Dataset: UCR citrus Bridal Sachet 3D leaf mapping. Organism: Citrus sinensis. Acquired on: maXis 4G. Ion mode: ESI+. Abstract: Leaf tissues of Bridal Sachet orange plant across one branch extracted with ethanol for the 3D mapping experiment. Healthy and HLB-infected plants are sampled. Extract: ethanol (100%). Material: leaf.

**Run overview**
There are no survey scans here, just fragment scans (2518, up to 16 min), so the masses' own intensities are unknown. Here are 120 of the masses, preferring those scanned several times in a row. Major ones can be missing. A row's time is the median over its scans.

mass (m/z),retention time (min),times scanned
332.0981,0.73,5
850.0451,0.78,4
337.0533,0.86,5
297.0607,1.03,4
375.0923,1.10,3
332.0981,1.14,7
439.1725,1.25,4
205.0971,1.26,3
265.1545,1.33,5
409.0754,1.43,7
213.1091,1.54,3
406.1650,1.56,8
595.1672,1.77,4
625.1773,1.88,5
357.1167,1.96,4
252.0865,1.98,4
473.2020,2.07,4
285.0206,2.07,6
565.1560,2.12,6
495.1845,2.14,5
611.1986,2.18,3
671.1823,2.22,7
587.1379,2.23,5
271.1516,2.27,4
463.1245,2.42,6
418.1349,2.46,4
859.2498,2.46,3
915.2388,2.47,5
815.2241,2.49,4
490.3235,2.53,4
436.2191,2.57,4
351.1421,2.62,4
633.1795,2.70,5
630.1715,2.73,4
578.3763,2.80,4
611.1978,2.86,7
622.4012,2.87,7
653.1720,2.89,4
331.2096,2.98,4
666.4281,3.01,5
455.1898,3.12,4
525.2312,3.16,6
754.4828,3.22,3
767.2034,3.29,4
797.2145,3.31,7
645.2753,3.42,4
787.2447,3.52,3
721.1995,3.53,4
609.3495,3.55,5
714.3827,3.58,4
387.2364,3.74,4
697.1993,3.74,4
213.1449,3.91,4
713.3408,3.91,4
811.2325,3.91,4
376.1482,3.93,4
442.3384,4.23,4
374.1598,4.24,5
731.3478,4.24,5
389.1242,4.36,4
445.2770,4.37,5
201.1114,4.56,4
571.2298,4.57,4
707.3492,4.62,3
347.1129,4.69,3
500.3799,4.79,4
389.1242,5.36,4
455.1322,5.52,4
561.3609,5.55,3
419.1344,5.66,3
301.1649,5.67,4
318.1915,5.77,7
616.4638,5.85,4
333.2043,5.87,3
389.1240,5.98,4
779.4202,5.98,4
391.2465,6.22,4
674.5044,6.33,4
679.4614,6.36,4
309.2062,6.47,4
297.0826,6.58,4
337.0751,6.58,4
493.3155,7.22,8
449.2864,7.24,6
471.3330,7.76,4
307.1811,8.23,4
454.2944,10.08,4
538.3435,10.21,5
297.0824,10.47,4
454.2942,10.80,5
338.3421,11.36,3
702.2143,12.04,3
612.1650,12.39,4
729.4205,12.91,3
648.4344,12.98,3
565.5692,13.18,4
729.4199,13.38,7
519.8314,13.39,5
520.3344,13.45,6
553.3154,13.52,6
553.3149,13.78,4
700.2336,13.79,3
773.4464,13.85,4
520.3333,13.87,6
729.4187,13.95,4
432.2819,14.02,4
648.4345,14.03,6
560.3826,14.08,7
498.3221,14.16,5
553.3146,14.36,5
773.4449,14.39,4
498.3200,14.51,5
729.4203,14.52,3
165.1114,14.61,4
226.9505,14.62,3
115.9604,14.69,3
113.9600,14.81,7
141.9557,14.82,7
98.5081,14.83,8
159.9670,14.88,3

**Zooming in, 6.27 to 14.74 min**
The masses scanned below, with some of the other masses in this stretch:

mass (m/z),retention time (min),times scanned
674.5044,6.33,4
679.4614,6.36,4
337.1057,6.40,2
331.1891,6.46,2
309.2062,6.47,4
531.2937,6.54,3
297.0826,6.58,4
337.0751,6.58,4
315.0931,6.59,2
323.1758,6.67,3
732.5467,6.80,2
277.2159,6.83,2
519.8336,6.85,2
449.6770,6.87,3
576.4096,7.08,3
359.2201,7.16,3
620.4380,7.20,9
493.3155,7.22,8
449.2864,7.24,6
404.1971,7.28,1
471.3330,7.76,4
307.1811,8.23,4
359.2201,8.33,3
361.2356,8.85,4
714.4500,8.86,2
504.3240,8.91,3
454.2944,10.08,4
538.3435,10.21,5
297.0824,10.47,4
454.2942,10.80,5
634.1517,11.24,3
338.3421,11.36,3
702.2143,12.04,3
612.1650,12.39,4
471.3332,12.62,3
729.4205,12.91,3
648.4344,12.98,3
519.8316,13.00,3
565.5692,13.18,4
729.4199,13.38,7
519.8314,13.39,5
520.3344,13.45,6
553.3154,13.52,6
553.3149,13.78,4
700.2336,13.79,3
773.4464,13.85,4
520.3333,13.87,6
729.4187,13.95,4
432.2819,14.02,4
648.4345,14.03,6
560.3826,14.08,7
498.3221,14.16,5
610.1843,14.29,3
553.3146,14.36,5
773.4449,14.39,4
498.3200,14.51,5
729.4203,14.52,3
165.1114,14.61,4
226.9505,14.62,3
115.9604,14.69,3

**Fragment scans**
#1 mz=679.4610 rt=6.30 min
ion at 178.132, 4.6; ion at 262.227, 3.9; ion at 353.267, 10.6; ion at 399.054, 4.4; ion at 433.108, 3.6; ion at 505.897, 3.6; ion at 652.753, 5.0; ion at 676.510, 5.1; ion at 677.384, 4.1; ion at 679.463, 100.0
Ion formula probably C33H68NaO12+. Another ion of the same compound would help confirm this.

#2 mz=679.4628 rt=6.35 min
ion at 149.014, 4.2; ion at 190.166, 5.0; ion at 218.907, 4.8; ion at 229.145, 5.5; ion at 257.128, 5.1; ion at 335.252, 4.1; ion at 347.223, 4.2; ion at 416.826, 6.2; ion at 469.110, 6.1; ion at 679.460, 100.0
Ion formula probably C33H68NaO12+. Another ion of the same compound would help confirm this.

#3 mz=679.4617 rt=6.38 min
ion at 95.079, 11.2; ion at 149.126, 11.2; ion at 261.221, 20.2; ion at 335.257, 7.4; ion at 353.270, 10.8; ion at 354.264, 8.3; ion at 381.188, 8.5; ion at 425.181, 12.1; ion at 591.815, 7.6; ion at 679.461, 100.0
Ion formula probably C33H68NaO12+. Another ion of the same compound would help confirm this.

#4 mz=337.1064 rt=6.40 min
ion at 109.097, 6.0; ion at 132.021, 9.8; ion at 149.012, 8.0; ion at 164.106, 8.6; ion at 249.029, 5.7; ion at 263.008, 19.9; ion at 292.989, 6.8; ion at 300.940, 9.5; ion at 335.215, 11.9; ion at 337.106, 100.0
Ion formula probably C18H18NaO5+. Another ion of the same compound would help confirm this.

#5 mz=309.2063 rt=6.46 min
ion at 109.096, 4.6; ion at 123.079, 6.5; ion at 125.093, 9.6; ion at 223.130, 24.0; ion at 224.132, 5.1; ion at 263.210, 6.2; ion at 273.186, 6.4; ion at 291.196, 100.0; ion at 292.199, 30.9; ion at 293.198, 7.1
C18H29O4+; most likely C18H28O4 as [M+H]+. No structure assigned. This scan alone may not settle the call.
Peak assignments: 123.079 C8H11O+ | 273.186 C18H25O2+ | 291.196 C18H27O3+

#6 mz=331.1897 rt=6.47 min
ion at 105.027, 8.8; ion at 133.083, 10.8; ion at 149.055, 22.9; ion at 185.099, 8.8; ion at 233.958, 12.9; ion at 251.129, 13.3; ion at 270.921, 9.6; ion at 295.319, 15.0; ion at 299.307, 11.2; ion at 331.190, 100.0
Elutes with scan 5, and the two masses fit one molecule, C18H28O4, as [M+H]+ there and [M+Na]+ here. The ion is then C18H28NaO4+.

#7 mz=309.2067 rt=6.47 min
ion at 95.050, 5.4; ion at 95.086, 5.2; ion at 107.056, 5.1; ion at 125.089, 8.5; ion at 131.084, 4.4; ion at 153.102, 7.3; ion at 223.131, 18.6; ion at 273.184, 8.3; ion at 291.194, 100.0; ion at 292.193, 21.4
Ion formula probably C18H29O4+.
Peak assignments: 95.050 C6H7O+ | 95.086 C7H11+ | 131.084 C10H11+ | 223.131 C13H19O3+ | 273.184 C18H25O2+ | 291.194 C18H27O3+

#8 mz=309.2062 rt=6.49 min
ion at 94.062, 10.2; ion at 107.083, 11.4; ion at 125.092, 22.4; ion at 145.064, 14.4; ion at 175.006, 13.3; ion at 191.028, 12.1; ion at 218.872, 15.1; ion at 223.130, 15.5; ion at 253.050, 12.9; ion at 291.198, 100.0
Ion formula probably C18H29O4+. This scan alone may not settle the call.

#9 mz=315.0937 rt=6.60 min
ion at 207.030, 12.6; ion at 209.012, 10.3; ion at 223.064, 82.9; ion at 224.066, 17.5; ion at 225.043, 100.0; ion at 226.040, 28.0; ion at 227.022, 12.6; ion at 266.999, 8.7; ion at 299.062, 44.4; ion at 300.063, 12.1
Reads as siloxane background ion.

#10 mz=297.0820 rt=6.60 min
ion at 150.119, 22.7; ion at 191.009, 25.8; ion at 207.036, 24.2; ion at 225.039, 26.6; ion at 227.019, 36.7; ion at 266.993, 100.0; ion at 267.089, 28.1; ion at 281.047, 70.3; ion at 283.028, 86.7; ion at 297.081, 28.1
Not annotated.

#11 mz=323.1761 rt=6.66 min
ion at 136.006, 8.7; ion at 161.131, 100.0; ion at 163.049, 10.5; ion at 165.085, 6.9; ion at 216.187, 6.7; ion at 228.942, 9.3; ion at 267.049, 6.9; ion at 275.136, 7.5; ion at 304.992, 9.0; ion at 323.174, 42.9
C20H23N2O2+; most likely C20H22N2O2 as [M+H]+. No structure assigned. This scan alone may not settle the call.
Peak assignments: 161.131 C12H17+ | 163.049 C8H7N2O2+ | 323.174 C20H23N2O2+ (precursor)

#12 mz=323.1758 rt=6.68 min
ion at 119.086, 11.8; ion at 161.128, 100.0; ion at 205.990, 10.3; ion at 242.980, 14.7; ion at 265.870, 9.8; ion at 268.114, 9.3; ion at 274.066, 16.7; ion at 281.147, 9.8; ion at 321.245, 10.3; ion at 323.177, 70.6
Ion formula probably C20H23N2O2+. This scan alone may not settle the call.

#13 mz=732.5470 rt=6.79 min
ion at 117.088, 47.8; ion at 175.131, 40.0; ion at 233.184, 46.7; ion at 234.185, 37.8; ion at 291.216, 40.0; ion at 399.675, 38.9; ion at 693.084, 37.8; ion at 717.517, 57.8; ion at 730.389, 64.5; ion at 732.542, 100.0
Ion formula probably C36H78NO13+. Another ion of the same compound would help confirm this. Some main peaks are unassigned, so the spectrum may be mixed.

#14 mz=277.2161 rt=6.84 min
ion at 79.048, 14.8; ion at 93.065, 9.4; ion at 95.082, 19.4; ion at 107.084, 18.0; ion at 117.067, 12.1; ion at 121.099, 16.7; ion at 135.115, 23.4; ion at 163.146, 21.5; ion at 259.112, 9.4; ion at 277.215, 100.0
Composition C18H29O2+; not identified further. This scan alone may not settle the call.

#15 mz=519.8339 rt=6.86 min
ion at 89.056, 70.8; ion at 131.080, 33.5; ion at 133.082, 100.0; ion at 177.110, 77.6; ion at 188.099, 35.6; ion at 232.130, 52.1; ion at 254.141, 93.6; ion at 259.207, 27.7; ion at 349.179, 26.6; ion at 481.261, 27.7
Fragments with one fitting formula: 131.080 C5H11N2O2+.

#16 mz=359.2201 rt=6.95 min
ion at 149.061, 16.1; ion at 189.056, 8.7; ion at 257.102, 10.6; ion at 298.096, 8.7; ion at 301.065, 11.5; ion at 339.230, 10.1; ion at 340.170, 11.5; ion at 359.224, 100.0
Composition C22H31O4+; not identified further. This scan alone may not settle the call.

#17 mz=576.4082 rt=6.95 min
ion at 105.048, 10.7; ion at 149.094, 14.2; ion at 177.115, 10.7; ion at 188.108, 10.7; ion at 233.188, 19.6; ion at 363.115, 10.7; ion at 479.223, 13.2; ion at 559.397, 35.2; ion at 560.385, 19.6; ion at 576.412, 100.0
Composition C30H58NO9+; not identified further. This scan alone may not settle the call.

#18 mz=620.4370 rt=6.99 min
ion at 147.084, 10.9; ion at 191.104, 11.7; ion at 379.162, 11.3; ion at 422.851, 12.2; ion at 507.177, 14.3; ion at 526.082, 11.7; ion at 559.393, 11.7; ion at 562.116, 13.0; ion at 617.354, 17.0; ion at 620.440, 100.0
Composition C32H62NO10+; not identified further. This scan alone may not settle the call.

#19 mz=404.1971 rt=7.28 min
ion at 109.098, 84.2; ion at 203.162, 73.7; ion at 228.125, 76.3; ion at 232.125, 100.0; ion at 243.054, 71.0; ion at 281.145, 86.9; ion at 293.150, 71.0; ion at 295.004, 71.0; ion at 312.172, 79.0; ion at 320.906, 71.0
Ion formula probably C21H27FN3O4+.
Peak assignments: 243.054 C13H8FN2O2+ | 281.145 C18H18FN2+ | 293.150 C15H21N2O4+
Chance of each structure for C21H26FN3O4 [M+H]+: premafloxacin, CNC(C)C1CCN(c2c(F)cc3c(=O)c(C(=O)O)cn(C4CC4)c3c2OC)C1 47% | other 53%

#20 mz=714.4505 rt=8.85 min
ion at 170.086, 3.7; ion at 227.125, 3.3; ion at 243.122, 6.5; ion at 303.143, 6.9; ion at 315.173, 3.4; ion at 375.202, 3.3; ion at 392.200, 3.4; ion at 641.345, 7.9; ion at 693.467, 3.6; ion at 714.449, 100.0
Unassigned.

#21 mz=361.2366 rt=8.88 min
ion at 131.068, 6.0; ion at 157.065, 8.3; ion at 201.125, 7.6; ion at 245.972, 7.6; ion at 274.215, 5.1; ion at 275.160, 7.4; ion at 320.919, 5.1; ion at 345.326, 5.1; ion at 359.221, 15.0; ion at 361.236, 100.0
Ion formula probably C22H33O4+. This scan alone may not settle the call.

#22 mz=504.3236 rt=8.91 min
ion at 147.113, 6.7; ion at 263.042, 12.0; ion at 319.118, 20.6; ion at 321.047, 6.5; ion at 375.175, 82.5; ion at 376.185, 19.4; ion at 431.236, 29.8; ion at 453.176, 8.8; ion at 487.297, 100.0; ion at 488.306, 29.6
Ion formula probably C31H42N3O3+. This scan alone may not settle the call.
Peak assignments: 147.113 C6H15N2O2+ | 487.297 C31H39N2O3+

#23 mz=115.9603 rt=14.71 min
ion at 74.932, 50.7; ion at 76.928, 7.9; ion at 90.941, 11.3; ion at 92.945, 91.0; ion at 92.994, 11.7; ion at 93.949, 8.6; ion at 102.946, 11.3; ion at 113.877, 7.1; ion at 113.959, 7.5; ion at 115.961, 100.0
Reads as inorganic or metal-containing ion.

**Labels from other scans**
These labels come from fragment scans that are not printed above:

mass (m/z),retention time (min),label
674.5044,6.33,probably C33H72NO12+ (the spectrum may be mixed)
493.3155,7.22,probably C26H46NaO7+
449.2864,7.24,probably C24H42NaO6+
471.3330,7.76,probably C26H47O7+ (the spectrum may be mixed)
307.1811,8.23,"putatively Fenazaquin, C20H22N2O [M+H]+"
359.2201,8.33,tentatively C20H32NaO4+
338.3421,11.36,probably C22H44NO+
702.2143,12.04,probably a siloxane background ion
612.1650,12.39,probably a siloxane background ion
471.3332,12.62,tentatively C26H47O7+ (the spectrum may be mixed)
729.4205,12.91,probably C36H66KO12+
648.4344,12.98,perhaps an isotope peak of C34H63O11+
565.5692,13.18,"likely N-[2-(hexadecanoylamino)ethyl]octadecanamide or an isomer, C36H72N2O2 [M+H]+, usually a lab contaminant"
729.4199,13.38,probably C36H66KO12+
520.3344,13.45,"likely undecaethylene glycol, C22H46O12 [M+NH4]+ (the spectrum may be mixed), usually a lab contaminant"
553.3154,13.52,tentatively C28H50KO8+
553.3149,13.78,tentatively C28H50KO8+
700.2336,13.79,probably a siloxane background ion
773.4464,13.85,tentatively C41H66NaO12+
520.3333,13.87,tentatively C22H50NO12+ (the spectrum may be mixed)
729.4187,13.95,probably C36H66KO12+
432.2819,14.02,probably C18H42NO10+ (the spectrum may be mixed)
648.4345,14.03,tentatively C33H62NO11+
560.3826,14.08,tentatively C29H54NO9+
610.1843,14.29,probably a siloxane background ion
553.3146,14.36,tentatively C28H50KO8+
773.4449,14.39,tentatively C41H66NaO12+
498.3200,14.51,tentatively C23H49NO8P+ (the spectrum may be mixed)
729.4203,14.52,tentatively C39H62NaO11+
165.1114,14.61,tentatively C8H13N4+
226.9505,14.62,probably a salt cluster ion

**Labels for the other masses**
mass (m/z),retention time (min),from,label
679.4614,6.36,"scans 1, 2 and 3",tentatively C33H68NaO12+
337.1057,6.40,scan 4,tentatively C18H18NaO5+
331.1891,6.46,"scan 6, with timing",probably [M+Na]+ of the molecule that gives 309.2062 (C18H28O4)
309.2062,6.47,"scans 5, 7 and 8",probably C18H28O4 [M+H]+
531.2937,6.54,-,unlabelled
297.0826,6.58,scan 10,unlabelled
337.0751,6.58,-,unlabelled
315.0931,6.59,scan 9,probably a siloxane background ion
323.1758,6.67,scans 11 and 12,probably C20H22N2O2 [M+H]+
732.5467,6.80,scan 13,tentatively C36H78NO13+ (the spectrum may be mixed)
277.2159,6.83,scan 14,probably C18H29O2+
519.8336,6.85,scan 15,unlabelled
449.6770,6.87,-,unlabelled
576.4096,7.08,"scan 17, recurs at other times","probably C30H58NO9+ (perhaps background, or a peak's tail)"
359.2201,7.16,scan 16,probably C22H31O4+
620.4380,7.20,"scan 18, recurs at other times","probably C32H62NO10+ (perhaps background, or a peak's tail)"
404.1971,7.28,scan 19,tentatively C21H27FN3O4+
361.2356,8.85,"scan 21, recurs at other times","tentatively C22H33O4+ (perhaps background, or a peak's tail)"
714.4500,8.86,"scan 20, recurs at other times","unlabelled (perhaps background, or a peak's tail)"
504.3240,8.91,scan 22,tentatively C31H42N3O3+
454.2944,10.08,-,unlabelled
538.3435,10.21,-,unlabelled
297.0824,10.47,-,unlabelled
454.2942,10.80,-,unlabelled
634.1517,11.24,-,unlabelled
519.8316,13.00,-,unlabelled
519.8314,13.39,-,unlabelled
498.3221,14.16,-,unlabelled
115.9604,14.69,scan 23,probably an inorganic or metal-containing ion

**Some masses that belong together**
- At 6.47 min, 2 masses probably come from one molecule, C18H28O4: 309.2062 [M+H]+ and 331.1891 [M+Na]+.